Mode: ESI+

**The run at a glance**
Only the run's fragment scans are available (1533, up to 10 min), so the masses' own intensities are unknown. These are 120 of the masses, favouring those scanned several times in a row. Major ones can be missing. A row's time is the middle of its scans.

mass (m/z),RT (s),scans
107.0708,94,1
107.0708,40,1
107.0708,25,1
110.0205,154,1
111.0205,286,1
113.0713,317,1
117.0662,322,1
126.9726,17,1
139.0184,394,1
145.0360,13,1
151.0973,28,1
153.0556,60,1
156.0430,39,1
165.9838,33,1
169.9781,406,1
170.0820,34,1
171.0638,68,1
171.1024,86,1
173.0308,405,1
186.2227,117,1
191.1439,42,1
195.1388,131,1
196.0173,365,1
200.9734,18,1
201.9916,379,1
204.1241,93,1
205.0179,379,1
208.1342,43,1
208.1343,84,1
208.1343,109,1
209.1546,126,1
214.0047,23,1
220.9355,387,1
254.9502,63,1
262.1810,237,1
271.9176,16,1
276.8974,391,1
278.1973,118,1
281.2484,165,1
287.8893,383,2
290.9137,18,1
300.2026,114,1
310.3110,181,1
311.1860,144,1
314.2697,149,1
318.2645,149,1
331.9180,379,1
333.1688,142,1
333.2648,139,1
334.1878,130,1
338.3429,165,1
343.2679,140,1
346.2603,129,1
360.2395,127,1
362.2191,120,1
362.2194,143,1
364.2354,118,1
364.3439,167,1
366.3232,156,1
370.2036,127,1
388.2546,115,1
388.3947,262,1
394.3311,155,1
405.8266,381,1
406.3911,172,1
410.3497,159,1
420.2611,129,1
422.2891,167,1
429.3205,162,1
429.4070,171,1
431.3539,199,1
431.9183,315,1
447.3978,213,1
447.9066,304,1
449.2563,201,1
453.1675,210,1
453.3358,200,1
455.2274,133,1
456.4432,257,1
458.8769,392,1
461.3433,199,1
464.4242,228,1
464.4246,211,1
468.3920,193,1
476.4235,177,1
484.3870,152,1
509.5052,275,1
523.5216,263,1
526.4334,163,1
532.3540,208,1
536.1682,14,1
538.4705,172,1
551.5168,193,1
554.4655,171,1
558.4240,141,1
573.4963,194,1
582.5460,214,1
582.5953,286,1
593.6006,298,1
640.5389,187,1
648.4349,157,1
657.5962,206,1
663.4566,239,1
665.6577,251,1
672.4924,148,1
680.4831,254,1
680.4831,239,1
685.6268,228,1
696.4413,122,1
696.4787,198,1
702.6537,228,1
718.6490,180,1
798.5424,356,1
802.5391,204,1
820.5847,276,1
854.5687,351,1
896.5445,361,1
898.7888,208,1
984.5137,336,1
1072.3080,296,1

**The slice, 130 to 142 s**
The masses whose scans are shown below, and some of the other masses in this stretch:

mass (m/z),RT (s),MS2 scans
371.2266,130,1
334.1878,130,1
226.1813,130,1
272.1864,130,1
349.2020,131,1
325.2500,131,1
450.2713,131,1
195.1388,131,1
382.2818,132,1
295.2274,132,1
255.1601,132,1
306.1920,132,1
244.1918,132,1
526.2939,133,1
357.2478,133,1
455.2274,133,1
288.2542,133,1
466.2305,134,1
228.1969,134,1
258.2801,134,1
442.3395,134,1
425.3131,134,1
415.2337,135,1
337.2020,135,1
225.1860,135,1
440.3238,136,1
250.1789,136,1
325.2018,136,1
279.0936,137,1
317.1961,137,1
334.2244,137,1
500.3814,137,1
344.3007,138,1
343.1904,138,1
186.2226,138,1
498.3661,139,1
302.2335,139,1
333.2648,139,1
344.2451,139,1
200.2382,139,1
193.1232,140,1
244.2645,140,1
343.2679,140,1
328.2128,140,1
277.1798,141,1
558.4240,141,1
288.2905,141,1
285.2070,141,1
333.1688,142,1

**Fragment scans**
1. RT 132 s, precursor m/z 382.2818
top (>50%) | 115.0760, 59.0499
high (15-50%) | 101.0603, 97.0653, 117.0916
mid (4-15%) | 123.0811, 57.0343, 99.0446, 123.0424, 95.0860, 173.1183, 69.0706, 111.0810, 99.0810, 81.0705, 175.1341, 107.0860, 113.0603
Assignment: C18H40NO7+; most likely C18H36O7 as [M+NH4]+. No structure assigned. Estimated probability 0.93. Likely class: Organooxygen compounds.
Assigned peaks: 175.1341 = C9H19O3+; 173.1183 = C9H17O3+; 123.0811 = C8H11O+; 117.0916 = C6H13O2+; 115.0760 = C6H11O2+; 113.0603 = C6H9O2+; 111.0810 = C7H11O+; 107.0860 = C8H11+; 101.0603 = C5H9O2+; 99.0810 = C6H11O+; 99.0446 = C5H7O2+; 97.0653 = C6H9O+; 95.0860 = C7H11+; 81.0705 = C6H9+; 69.0706 = C5H9+; 59.0499 = C3H7O+; 57.0343 = C3H5O+

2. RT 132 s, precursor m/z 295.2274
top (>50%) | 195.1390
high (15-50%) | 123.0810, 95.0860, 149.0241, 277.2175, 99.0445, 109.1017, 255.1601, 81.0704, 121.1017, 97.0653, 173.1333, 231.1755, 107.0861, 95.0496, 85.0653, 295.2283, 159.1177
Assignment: Composition C18H31O3+; not identified further. Estimated probability 1.00.
Assigned peaks: 295.2283 = C18H31O3+ (precursor); 277.2175 = C18H29O2+ loss of H2O; 231.1755 = C16H23O+; 195.1390 = C12H19O2+; 159.1177 = C12H15+; 123.0810 = C8H11O+; 121.1017 = C9H13+; 109.1017 = C8H13+; 107.0861 = C8H11+; 99.0445 = C5H7O2+; 97.0653 = C6H9O+; 95.0860 = C7H11+; 95.0496 = C6H7O+; 85.0653 = C5H9O+; 81.0704 = C6H9+

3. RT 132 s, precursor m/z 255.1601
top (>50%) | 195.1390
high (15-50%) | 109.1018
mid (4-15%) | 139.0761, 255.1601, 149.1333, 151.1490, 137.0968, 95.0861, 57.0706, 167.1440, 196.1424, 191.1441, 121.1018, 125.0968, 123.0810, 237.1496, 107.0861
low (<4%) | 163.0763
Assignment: C14H23O4+; most likely C14H22O4 as [M+H]+. No structure assigned. Estimated probability 0.90.
Assigned peaks: 255.1601 = C14H23O4+ (precursor); 237.1496 = C14H21O3+ loss of H2O; 195.1390 = C12H19O2+ loss of C2H4O2; 191.1441 = C13H19O+ loss of CH2O2 + H2O; 167.1440 = C11H19O+ loss of C3H4O3; 151.1490 = C11H19+; 149.1333 = C11H17+; 139.0761 = C8H11O2+; 137.0968 = C9H13O+; 125.0968 = C8H13O+; 123.0810 = C8H11O+; 121.1018 = C9H13+; 109.1018 = C8H13+; 107.0861 = C8H11+; 95.0861 = C7H11+; 57.0706 = C4H9+

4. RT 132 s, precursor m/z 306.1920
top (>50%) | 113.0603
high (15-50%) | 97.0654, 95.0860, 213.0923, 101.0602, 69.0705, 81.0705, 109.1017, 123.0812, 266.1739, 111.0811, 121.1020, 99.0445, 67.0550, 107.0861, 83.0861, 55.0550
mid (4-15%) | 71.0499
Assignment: C14H28NO6+; most likely C14H24O6 as [M+NH4]+. No structure assigned. Estimated probability 0.91.
Assigned peaks: 123.0812 = C8H11O+; 121.1020 = C9H13+; 113.0603 = C6H9O2+; 111.0811 = C7H11O+; 109.1017 = C8H13+; 107.0861 = C8H11+; 101.0602 = C5H9O2+; 99.0445 = C5H7O2+; 97.0654 = C6H9O+; 95.0860 = C7H11+; 83.0861 = C6H11+; 81.0705 = C6H9+; 71.0499 = C4H7O+; 69.0705 = C5H9+; 67.0550 = C5H7+; 55.0550 = C4H7+

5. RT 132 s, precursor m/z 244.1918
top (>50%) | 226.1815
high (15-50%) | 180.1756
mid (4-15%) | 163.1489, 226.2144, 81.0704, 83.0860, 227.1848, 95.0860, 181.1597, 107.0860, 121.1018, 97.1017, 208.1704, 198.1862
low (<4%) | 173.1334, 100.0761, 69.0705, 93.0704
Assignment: C13H26NO3+; most likely C13H25NO3 as [M+H]+. No structure assigned. Estimated probability 0.98.
Assigned peaks: 226.1815 = C13H24NO2+ loss of H2O; 208.1704 = C13H22NO+ loss of 2 H2O; 198.1862 = C12H24NO+ loss of CH2O2; 181.1597 = C12H21O+ loss of CH5NO2; 180.1756 = C12H22N+ loss of CH2O2 + H2O; 163.1489 = C12H19+; 121.1018 = C9H13+; 107.0860 = C8H11+; 97.1017 = C7H13+; 95.0860 = C7H11+; 83.0860 = C6H11+; 81.0704 = C6H9+
Ranked candidates for C13H25NO3 [M+H]+: 13-amino-13-oxotridecanoic acid, NC(=O)CCCCCCCCCCCC(=O)O (in silico) (0.21); not listed (0.79)

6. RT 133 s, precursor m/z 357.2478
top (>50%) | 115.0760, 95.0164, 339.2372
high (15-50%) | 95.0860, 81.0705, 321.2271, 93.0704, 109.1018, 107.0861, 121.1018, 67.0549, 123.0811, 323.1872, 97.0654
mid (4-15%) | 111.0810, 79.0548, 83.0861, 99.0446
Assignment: Best ion formula, uncertain: C20H37O3S+. Estimated probability 0.59.
Assigned peaks: 339.2372 = C20H35O2S+ loss of H2O; 321.2271 = C20H33OS+ loss of 2 H2O; 123.0811 = C8H11O+; 121.1018 = C9H13+; 115.0760 = C6H11O2+; 111.0810 = C7H11O+; 109.1018 = C8H13+; 107.0861 = C8H11+; 99.0446 = C5H7O2+; 97.0654 = C6H9O+; 95.0860 = C7H11+; 95.0164 = C2H7O2S+; 93.0704 = C7H9+; 83.0861 = C6H11+; 81.0705 = C6H9+; 79.0548 = C6H7+; 67.0549 = C5H7+

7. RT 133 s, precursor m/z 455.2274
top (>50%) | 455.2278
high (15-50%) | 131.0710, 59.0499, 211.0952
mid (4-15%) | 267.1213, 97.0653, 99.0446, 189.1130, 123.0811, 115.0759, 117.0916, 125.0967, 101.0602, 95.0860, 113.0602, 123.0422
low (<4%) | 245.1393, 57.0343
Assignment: Best ion formula, uncertain: C21H36NaO9+. Estimated probability 0.57.
Assigned peaks: 455.2278 = C21H36NaO9+ (precursor); 267.1213 = C12H20NaO5+; 245.1393 = C12H21O5+; 211.0952 = C9H16NaO4+; 189.1130 = C9H17O4+; 131.0710 = C6H11O3+; 125.0967 = C8H13O+; 123.0811 = C8H11O+; 123.0422 = C5H8NaO2+; 117.0916 = C6H13O2+; 115.0759 = C6H11O2+; 113.0602 = C6H9O2+; 101.0602 = C5H9O2+; 99.0446 = C5H7O2+; 97.0653 = C6H9O+; 95.0860 = C7H11+; 59.0499 = C3H7O+; 57.0343 = C3H5O+

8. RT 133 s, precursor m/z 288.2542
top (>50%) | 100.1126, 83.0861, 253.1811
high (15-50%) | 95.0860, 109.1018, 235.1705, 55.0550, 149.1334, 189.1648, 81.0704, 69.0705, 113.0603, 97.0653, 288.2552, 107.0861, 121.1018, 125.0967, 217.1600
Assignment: Best ion formula, uncertain: C16H34NO3+. Estimated probability 0.83.
Assigned peaks: 288.2552 = C16H34NO3+ (precursor); 189.1648 = C14H21+; 149.1334 = C11H17+; 125.0967 = C8H13O+; 121.1018 = C9H13+; 113.0603 = C6H9O2+; 109.1018 = C8H13+; 107.0861 = C8H11+; 100.1126 = C6H14N+; 97.0653 = C6H9O+; 95.0860 = C7H11+; 83.0861 = C6H11+; 81.0704 = C6H9+; 69.0705 = C5H9+; 55.0550 = C4H7+

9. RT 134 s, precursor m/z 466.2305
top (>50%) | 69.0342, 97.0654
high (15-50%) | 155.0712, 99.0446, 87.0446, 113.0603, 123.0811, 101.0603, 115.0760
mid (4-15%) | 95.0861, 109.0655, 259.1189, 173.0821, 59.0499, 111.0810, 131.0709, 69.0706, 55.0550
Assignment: Best ion formula, uncertain: C21H32N5O7+. This ion alone may not settle the call. Estimated probability 0.57.
Assigned peaks: 259.1189 = C12H19O6+; 173.0821 = C8H13O4+; 155.0712 = C8H11O3+; 131.0709 = C6H11O3+; 123.0811 = C8H11O+; 115.0760 = C6H11O2+; 113.0603 = C6H9O2+; 111.0810 = C7H11O+; 109.0655 = C7H9O+; 101.0603 = C5H9O2+; 99.0446 = C5H7O2+; 97.0654 = C6H9O+; 95.0861 = C7H11+; 87.0446 = C4H7O2+; 69.0706 = C5H9+; 69.0342 = C4H5O+; 59.0499 = C3H7O+; 55.0550 = C4H7+

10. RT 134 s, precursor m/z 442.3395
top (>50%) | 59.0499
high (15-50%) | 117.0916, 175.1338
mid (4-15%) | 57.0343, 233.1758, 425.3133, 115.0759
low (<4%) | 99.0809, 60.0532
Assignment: Likely PPG (7), CC(O)COC(C)COC(C)COC(C)COC(C)COC(C)COC(C)CO (C21H44O8, [M+NH4]+). Estimated probability 0.86. Likely class: Organooxygen compounds.
Assigned peaks: 425.3133 = C21H45O8+ loss of NH3; 233.1758 = C12H25O4+; 175.1338 = C9H19O3+; 117.0916 = C6H13O2+; 115.0759 = C6H11O2+; 59.0499 = C3H7O+; 57.0343 = C3H5O+
Ranked candidates for C21H44O8 [M+NH4]+: PPG (7), CC(O)COC(C)COC(C)COC(C)COC(C)COC(C)COC(C)CO (0.86); CC(O)COCC(C)OCC(C)OCC(C)OCC(C)OCC(C)OCC(C)O (0.03); not listed (0.11)

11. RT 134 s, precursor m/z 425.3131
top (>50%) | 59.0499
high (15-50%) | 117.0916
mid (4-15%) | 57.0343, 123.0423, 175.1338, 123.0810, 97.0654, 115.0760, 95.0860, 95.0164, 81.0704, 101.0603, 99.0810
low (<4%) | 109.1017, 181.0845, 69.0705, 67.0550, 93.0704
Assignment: Comes out with scan 10, and together they fit one molecule, C21H44O8, as [M+NH4]+ there and [M+H]+ here. C21H44O8, [M+H]+: PPG (7) or an isomer (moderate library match). C(O)C(C)OCC(C)OCC(C)OCC(C)OCC(C)OCC(C)OCC(C)O.
Assigned peaks: 175.1338 = C9H19O3+; 123.0810 = C8H11O+; 117.0916 = C6H13O2+; 115.0760 = C6H11O2+; 99.0810 = C6H11O+; 59.0499 = C3H7O+; 57.0343 = C3H5O+

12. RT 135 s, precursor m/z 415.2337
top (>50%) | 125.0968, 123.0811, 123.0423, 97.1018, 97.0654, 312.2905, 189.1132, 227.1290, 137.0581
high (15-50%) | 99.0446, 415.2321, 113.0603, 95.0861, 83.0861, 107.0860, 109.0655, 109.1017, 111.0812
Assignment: Best ion formula, uncertain: C21H35O8+. Estimated probability 0.59.
Assigned peaks: 415.2321 = C21H35O8+ (precursor); 227.1290 = C12H19O4+; 189.1132 = C9H17O4+; 125.0968 = C8H13O+; 123.0811 = C8H11O+; 113.0603 = C6H9O2+; 111.0812 = C7H11O+; 109.1017 = C8H13+; 109.0655 = C7H9O+; 107.0860 = C8H11+; 99.0446 = C5H7O2+; 97.1018 = C7H13+; 97.0654 = C6H9O+; 95.0861 = C7H11+; 83.0861 = C6H11+

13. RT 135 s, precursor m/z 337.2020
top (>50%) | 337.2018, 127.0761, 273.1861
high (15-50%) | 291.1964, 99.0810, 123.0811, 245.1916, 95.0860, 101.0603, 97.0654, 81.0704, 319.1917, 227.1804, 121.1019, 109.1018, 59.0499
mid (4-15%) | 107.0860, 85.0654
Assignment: Composition C19H29O5+; not identified further. Estimated probability 0.95.
Assigned peaks: 337.2018 = C19H29O5+ (precursor); 319.1917 = C19H27O4+ loss of H2O; 291.1964 = C18H27O3+ loss of CH2O2; 273.1861 = C18H25O2+ loss of CH2O2 + H2O; 245.1916 = C17H25O+ loss of C2H4O4; 227.1804 = C17H23+; 127.0761 = C7H11O2+; 123.0811 = C8H11O+; 121.1019 = C9H13+; 109.1018 = C8H13+; 107.0860 = C8H11+; 101.0603 = C5H9O2+; 99.0810 = C6H11O+; 97.0654 = C6H9O+; 95.0860 = C7H11+; 85.0654 = C5H9O+; 81.0704 = C6H9+; 59.0499 = C3H7O+

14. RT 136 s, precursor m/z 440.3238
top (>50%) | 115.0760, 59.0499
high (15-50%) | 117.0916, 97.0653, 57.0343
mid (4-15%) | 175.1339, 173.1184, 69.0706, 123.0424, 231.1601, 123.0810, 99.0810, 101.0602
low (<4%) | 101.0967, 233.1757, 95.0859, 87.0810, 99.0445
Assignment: C21H46NO8+; most likely C21H42O8 as [M+NH4]+. No structure assigned. Estimated probability 0.98.
Assigned peaks: 231.1601 = C12H23O4+; 175.1339 = C9H19O3+; 173.1184 = C9H17O3+; 123.0810 = C8H11O+; 117.0916 = C6H13O2+; 115.0760 = C6H11O2+; 101.0602 = C5H9O2+; 99.0810 = C6H11O+; 97.0653 = C6H9O+; 69.0706 = C5H9+; 59.0499 = C3H7O+; 57.0343 = C3H5O+
Ranked candidates for C21H42O8 [M+NH4]+: CC(O)COC(C)COC(C)COC(C)COC(C)COC(C)COCC1CO1 (in silico) (0.10); CC(=O)COC(C)COC(C)COC(C)COC(C)COC(C)COC(C)CO (in silico) (0.03); not listed (0.87)

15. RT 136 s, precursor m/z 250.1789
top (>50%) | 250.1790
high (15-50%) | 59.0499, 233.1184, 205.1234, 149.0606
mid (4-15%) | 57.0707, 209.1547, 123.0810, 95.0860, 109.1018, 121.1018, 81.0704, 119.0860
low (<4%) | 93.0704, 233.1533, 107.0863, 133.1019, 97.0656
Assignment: Tentatively 13-aminotridec-8-enoic acid, NCCCCC=CCCCCCCC(=O)O or a related isomer (C13H25NO2, [M+Na]+). This ion alone may not settle the call. Estimated probability 0.60.
Assigned peaks: 250.1790 = C13H25NNaO2+ (precursor); 233.1533 = C13H22NaO2+ loss of NH3; 209.1547 = C13H21O2+; 133.1019 = C10H13+; 123.0810 = C8H11O+; 121.1018 = C9H13+; 119.0860 = C9H11+; 109.1018 = C8H13+; 107.0863 = C8H11+; 97.0656 = C6H9O+; 95.0860 = C7H11+; 93.0704 = C7H9+; 81.0704 = C6H9+; 59.0499 = C3H7O+; 57.0707 = C4H9+

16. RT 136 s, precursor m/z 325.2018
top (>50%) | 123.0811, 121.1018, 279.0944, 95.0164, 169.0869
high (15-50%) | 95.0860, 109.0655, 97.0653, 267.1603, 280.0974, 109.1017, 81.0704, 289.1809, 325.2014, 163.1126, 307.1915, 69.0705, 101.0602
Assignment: Composition C18H29O5+; not identified further. Estimated probability 0.99.
Assigned peaks: 325.2014 = C18H29O5+ (precursor); 307.1915 = C18H27O4+ loss of H2O; 289.1809 = C18H25O3+ loss of 2 H2O; 267.1603 = C15H23O4+ loss of C3H6O; 169.0869 = C9H13O3+; 163.1126 = C11H15O+; 123.0811 = C8H11O+; 121.1018 = C9H13+; 109.1017 = C8H13+; 109.0655 = C7H9O+; 101.0602 = C5H9O2+; 97.0653 = C6H9O+; 95.0860 = C7H11+; 81.0704 = C6H9+; 69.0705 = C5H9+

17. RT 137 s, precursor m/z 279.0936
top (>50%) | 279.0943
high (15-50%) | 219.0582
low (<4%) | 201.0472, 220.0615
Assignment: Best ion formula, uncertain: C18H16OP+.

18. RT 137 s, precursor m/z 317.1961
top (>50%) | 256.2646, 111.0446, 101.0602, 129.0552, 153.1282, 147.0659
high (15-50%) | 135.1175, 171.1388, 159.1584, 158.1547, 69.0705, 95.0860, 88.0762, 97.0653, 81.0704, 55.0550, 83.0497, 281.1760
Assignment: C16H29O6+; most likely C16H28O6 as [M+H]+. No structure assigned. Estimated probability 0.93.
Assigned peaks: 281.1760 = C16H25O4+ loss of 2 H2O; 171.1388 = C10H19O2+; 153.1282 = C10H17O+; 147.0659 = C6H11O4+; 135.1175 = C10H15+; 129.0552 = C6H9O3+; 111.0446 = C6H7O2+; 101.0602 = C5H9O2+; 97.0653 = C6H9O+; 95.0860 = C7H11+; 83.0497 = C5H7O+; 81.0704 = C6H9+; 69.0705 = C5H9+; 55.0550 = C4H7+

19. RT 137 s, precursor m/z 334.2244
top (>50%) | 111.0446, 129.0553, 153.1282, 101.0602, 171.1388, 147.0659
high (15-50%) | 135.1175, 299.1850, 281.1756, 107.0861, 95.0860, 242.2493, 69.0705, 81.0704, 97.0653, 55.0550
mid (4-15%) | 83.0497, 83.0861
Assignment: Composition C16H32NO6+; not identified further. Estimated probability 1.00.
Assigned peaks: 281.1756 = C16H25O4+ loss of 2 H2O + NH3; 171.1388 = C10H19O2+; 153.1282 = C10H17O+; 147.0659 = C6H11O4+; 135.1175 = C10H15+; 129.0553 = C6H9O3+; 111.0446 = C6H7O2+; 107.0861 = C8H11+; 101.0602 = C5H9O2+; 97.0653 = C6H9O+; 95.0860 = C7H11+; 83.0861 = C6H11+; 83.0497 = C5H7O+; 81.0704 = C6H9+; 69.0705 = C5H9+; 55.0550 = C4H7+

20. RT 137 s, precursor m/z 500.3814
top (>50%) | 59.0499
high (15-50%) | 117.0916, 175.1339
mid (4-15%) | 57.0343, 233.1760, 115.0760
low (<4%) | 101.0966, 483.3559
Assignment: PPG (8), CC(O)COC(C)COC(C)COC(C)COC(C)COC(C)COC(C)COC(C)CO or a close isomer (C24H50O9, [M+NH4]+). Estimated probability 0.98. Likely class: Organooxygen compounds.
Assigned peaks: 233.1760 = C12H25O4+; 175.1339 = C9H19O3+; 117.0916 = C6H13O2+; 115.0760 = C6H11O2+; 59.0499 = C3H7O+; 57.0343 = C3H5O+
Ranked candidates for C24H50O9 [M+NH4]+: PPG (8), CC(O)COC(C)COC(C)COC(C)COC(C)COC(C)COC(C)COC(C)CO (0.36); CC(O)COC(C)COC(C)COC(C)COCC(C)OCC(C)OCC(C)OCC(C)O (0.06); not listed (0.58)

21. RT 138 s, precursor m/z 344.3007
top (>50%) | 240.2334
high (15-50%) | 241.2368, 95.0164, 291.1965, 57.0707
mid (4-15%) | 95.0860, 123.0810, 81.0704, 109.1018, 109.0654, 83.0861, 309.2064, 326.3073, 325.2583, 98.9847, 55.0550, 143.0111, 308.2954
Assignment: By mass alone: 123.0810 C8H11O+, 109.1018 C8H13+, 109.0654 C7H9O+, 95.0860 C7H11+, 83.0861 C6H11+, 81.0704 C6H9+, 57.0707 C4H9+, 55.0550 C4H7+.

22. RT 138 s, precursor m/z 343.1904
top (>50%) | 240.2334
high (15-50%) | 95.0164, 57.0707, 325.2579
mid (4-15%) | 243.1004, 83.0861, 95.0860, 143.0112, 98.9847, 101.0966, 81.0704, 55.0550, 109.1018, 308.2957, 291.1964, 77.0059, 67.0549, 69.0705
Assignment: Best ion formula, uncertain: C17H23N6O2+. This spectrum alone may not be enough to confirm it. Much of the strong signal is not assigned to this ion.

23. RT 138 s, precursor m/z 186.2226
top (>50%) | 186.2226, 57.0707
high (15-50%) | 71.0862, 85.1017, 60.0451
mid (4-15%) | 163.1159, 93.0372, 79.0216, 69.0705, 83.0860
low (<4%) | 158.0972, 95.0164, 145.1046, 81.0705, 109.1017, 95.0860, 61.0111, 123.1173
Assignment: Composition C12H28N+; not identified further. Estimated probability 1.00.
Assigned peaks: 186.2226 = C12H28N+ (precursor); 85.1017 = C6H13+; 83.0860 = C6H11+; 71.0862 = C5H11+; 69.0705 = C5H9+; 57.0707 = C4H9+

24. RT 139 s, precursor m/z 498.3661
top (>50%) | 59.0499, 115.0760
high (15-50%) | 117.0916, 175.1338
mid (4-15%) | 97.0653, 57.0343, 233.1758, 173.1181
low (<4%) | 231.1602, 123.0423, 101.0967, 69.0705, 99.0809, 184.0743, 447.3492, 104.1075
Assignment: C24H52NO9+; most likely C24H48O9 as [M+NH4]+. No structure assigned. Estimated probability 0.88.
Assigned peaks: 233.1758 = C12H25O4+; 175.1338 = C9H19O3+; 173.1181 = C9H17O3+; 117.0916 = C6H13O2+; 115.0760 = C6H11O2+; 97.0653 = C6H9O+; 59.0499 = C3H7O+; 57.0343 = C3H5O+

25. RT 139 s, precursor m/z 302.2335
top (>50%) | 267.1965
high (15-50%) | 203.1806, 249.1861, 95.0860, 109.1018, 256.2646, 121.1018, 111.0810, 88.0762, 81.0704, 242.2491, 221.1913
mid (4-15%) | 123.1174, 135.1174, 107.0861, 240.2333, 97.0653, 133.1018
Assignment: C16H32NO4+; most likely C16H28O4 as [M+NH4]+. No structure assigned. Estimated probability 0.86.
Assigned peaks: 267.1965 = C16H27O3+ loss of H2O + NH3; 249.1861 = C16H25O2+ loss of 2 H2O + NH3; 240.2333 = C15H30NO+ loss of CH2O3; 221.1913 = C15H25O+; 203.1806 = C15H23+; 135.1174 = C10H15+; 133.1018 = C10H13+; 123.1174 = C9H15+; 121.1018 = C9H13+; 111.0810 = C7H11O+; 109.1018 = C8H13+; 107.0861 = C8H11+; 97.0653 = C6H9O+; 95.0860 = C7H11+; 81.0704 = C6H9+

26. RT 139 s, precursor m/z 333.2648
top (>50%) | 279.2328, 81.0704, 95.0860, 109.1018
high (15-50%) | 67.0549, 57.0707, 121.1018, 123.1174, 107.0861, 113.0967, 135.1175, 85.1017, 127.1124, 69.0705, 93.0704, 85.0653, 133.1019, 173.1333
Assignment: C18H37O5+; most likely C18H36O5 as [M+H]+. No structure assigned. Estimated probability 0.97. Likely class: Fatty Acyls.
Assigned peaks: 279.2328 = C18H31O2+ loss of 3 H2O; 173.1333 = C13H17+; 135.1175 = C10H15+; 133.1019 = C10H13+; 127.1124 = C8H15O+; 123.1174 = C9H15+; 121.1018 = C9H13+; 113.0967 = C7H13O+; 109.1018 = C8H13+; 107.0861 = C8H11+; 95.0860 = C7H11+; 93.0704 = C7H9+; 85.1017 = C6H13+; 85.0653 = C5H9O+; 81.0704 = C6H9+; 69.0705 = C5H9+; 67.0549 = C5H7+; 57.0707 = C4H9+
Ranked candidates for C18H36O5 [M+H]+: 9,11,12-trihydroxyoctadecanoic acid, CCCCCCC(O)C(O)CC(O)CCCCCCCC(=O)O (0.09); 10,11,12-trihydroxyoctadecanoic acid, CCCCCCC(O)C(O)C(O)CCCCCCCCC(=O)O (0.06); 9,10,12-trihydroxyoctadecanoic acid, CCCCCCC(O)CC(O)C(O)CCCCCCCC(=O)O (0.05); not listed (0.80)

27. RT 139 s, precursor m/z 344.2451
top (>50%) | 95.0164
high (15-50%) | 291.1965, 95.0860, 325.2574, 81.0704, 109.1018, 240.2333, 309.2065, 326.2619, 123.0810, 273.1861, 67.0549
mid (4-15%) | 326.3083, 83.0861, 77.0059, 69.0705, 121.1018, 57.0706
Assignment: Composition C18H34NO5+; not identified further. Estimated probability 0.94.
Assigned peaks: 309.2065 = C18H29O4+ loss of H2O + NH3; 291.1965 = C18H27O3+ loss of 2 H2O + NH3; 273.1861 = C18H25O2+; 240.2333 = C15H30NO+; 123.0810 = C8H11O+; 121.1018 = C9H13+; 109.1018 = C8H13+; 95.0860 = C7H11+; 83.0861 = C6H11+; 81.0704 = C6H9+; 69.0705 = C5H9+; 67.0549 = C5H7+; 57.0706 = C4H9+

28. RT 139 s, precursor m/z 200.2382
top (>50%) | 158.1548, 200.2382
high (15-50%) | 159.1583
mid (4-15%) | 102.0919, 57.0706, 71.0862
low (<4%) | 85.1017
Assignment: Composition C13H30N+; not identified further. Much of the strong signal is not assigned to this ion.

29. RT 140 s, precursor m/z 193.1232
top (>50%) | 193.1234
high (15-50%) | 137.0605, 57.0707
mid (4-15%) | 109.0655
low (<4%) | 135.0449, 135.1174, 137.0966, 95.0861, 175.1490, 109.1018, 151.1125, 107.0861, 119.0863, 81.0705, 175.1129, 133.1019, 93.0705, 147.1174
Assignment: Composition C12H17O2+; not identified further. Estimated probability 0.99.
Assigned peaks: 193.1234 = C12H17O2+ (precursor); 175.1129 = C12H15O+ loss of H2O; 151.1125 = C10H15O+ loss of C2H2O; 147.1174 = C11H15+ loss of CH2O2; 137.0966 = C9H13O+ loss of C3H4O; 137.0605 = C8H9O2+ loss of C4H8; 135.1174 = C10H15+ loss of C2H2O2; 135.0449 = C8H7O2+ loss of C4H10; 133.1019 = C10H13+ loss of C2H4O2; 119.0863 = C9H11+ loss of C3H6O2; 109.1018 = C8H13+ loss of C4H4O2; 109.0655 = C7H9O+ loss of C5H8O; 107.0861 = C8H11+ loss of C4H6O2; 95.0861 = C7H11+ loss of C5H6O2; 93.0705 = C7H9+; 81.0705 = C6H9+; 57.0707 = C4H9+

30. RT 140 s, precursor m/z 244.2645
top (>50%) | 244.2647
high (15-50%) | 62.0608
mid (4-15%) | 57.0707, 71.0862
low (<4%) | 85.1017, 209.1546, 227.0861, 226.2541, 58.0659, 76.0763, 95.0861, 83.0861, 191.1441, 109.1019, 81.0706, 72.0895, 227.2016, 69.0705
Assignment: C15H34NO+; most likely C15H33NO as [M+H]+. No structure assigned. Estimated probability 0.94.
Assigned peaks: 244.2647 = C15H34NO+ (precursor); 226.2541 = C15H32N+ loss of H2O; 109.1019 = C8H13+; 95.0861 = C7H11+; 85.1017 = C6H13+; 83.0861 = C6H11+; 81.0706 = C6H9+; 76.0763 = C3H10NO+; 71.0862 = C5H11+; 69.0705 = C5H9+; 62.0608 = C2H8NO+; 58.0659 = C3H8N+; 57.0707 = C4H9+

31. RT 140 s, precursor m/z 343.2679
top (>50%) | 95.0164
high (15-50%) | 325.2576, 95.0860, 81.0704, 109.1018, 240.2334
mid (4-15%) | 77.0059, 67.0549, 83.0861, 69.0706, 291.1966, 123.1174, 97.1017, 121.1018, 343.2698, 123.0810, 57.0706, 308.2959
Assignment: C20H39O2S+; most likely C20H38O2S as [M+H]+. No structure assigned. A better scan would help confirm this. Estimated probability 0.71.
Assigned peaks: 343.2698 = C20H39O2S+ (precursor); 325.2576 = C20H37OS+ loss of H2O; 123.1174 = C9H15+; 123.0810 = C8H11O+; 121.1018 = C9H13+; 109.1018 = C8H13+; 97.1017 = C7H13+; 95.0860 = C7H11+; 95.0164 = C2H7O2S+; 83.0861 = C6H11+; 81.0704 = C6H9+; 77.0059 = C2H5OS+; 69.0706 = C5H9+; 67.0549 = C5H7+; 57.0706 = C4H9+
Ranked candidates for C20H38O2S [M+H]+: CCCCCC=CCC=CCCCCCCCCS(=O)CCO (in silico) (0.11); not listed (0.89)

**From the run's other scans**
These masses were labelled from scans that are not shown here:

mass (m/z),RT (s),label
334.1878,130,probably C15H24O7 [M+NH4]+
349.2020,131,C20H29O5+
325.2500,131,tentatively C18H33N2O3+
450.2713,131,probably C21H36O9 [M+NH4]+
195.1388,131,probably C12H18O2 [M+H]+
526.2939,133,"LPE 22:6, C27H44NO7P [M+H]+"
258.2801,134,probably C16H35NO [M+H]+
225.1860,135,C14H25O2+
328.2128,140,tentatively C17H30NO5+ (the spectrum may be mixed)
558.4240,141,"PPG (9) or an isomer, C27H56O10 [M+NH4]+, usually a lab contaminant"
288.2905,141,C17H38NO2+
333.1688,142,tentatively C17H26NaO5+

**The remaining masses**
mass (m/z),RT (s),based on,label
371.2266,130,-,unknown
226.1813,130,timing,probably [M+H-H2O]+ of the molecule that gives 244.1918 (C13H25NO3)
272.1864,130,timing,probably [M+NH4]+ of the molecule that gives 255.1601 (C14H22O4)
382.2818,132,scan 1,probably C18H36O7 [M+NH4]+
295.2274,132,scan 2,C18H31O3+
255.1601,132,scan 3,probably C14H22O4 [M+H]+
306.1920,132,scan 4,probably C14H24O6 [M+NH4]+
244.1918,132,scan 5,probably C13H25NO3 [M+H]+
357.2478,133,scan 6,tentatively C20H37O3S+
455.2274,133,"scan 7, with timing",probably [M+Na]+ of the molecule that gives 450.2713 (C21H36O9)
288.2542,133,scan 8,tentatively C16H34NO3+
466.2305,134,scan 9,tentatively C21H32N5O7+
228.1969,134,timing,probably [M+H]+ of the molecule that gives 250.1789 (tentatively 13-aminotridec-8-enoic acid or an isomer)
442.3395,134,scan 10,"likely PPG (7), C21H44O8 [M+NH4]+, usually a lab contaminant"
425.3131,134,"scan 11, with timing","probably [M+H]+ of the molecule that gives 442.3395 (likely PPG (7)), usually a lab contaminant"
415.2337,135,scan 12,tentatively C21H35O8+
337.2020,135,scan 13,C19H29O5+
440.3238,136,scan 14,probably C21H42O8 [M+NH4]+
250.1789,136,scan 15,"tentatively 13-aminotridec-8-enoic acid or an isomer, C13H25NO2 [M+Na]+"
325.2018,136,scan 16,C18H29O5+
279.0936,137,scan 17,tentatively C18H16OP+
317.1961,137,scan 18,probably C16H28O6 [M+H]+
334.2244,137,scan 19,C16H32NO6+
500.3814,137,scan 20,"PPG (8) or an isomer, C24H50O9 [M+NH4]+, usually a lab contaminant"
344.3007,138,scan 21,unknown
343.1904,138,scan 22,tentatively C17H23N6O2+ (the spectrum may be mixed)
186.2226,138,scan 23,C12H28N+
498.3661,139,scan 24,probably C24H48O9 [M+NH4]+
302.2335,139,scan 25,probably C16H28O4 [M+NH4]+
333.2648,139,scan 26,probably C18H36O5 [M+H]+
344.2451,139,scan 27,C18H34NO5+
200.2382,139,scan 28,probably C13H30N+ (the spectrum may be mixed)
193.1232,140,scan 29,C12H17O2+
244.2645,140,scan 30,probably C15H33NO [M+H]+
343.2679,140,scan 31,probably C20H38O2S [M+H]+
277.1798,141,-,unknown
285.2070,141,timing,probably [M+H]+ of the molecule that gives 302.2335 (C16H28O4)

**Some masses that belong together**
- At 131 s, 2 masses probably come from one molecule, C21H36O9: 450.2713 [M+NH4]+ and 455.2274 [M+Na]+.
- At 132 s, 2 masses probably come from one molecule, C14H22O4: 255.1601 [M+H]+ and 272.1864 [M+NH4]+.
- At 132 s, 2 masses probably come from one molecule, C13H25NO3: 244.1918 [M+H]+ and 226.1813 [M+H-H2O]+.
- At 134 s, 2 masses probably come from one molecule, likely PPG (7) (C21H44O8), usually a lab contaminant: 442.3395 [M+NH4]+ and 425.3131 [M+H]+.
- At 136 s, 2 masses probably come from one molecule, tentatively 13-aminotridec-8-enoic acid or an isomer (C13H25NO2): 250.1789 [M+Na]+ and 228.1969 [M+H]+.
- At 139 s, 2 masses probably come from one molecule, C16H28O4: 302.2335 [M+NH4]+ and 285.2070 [M+H]+.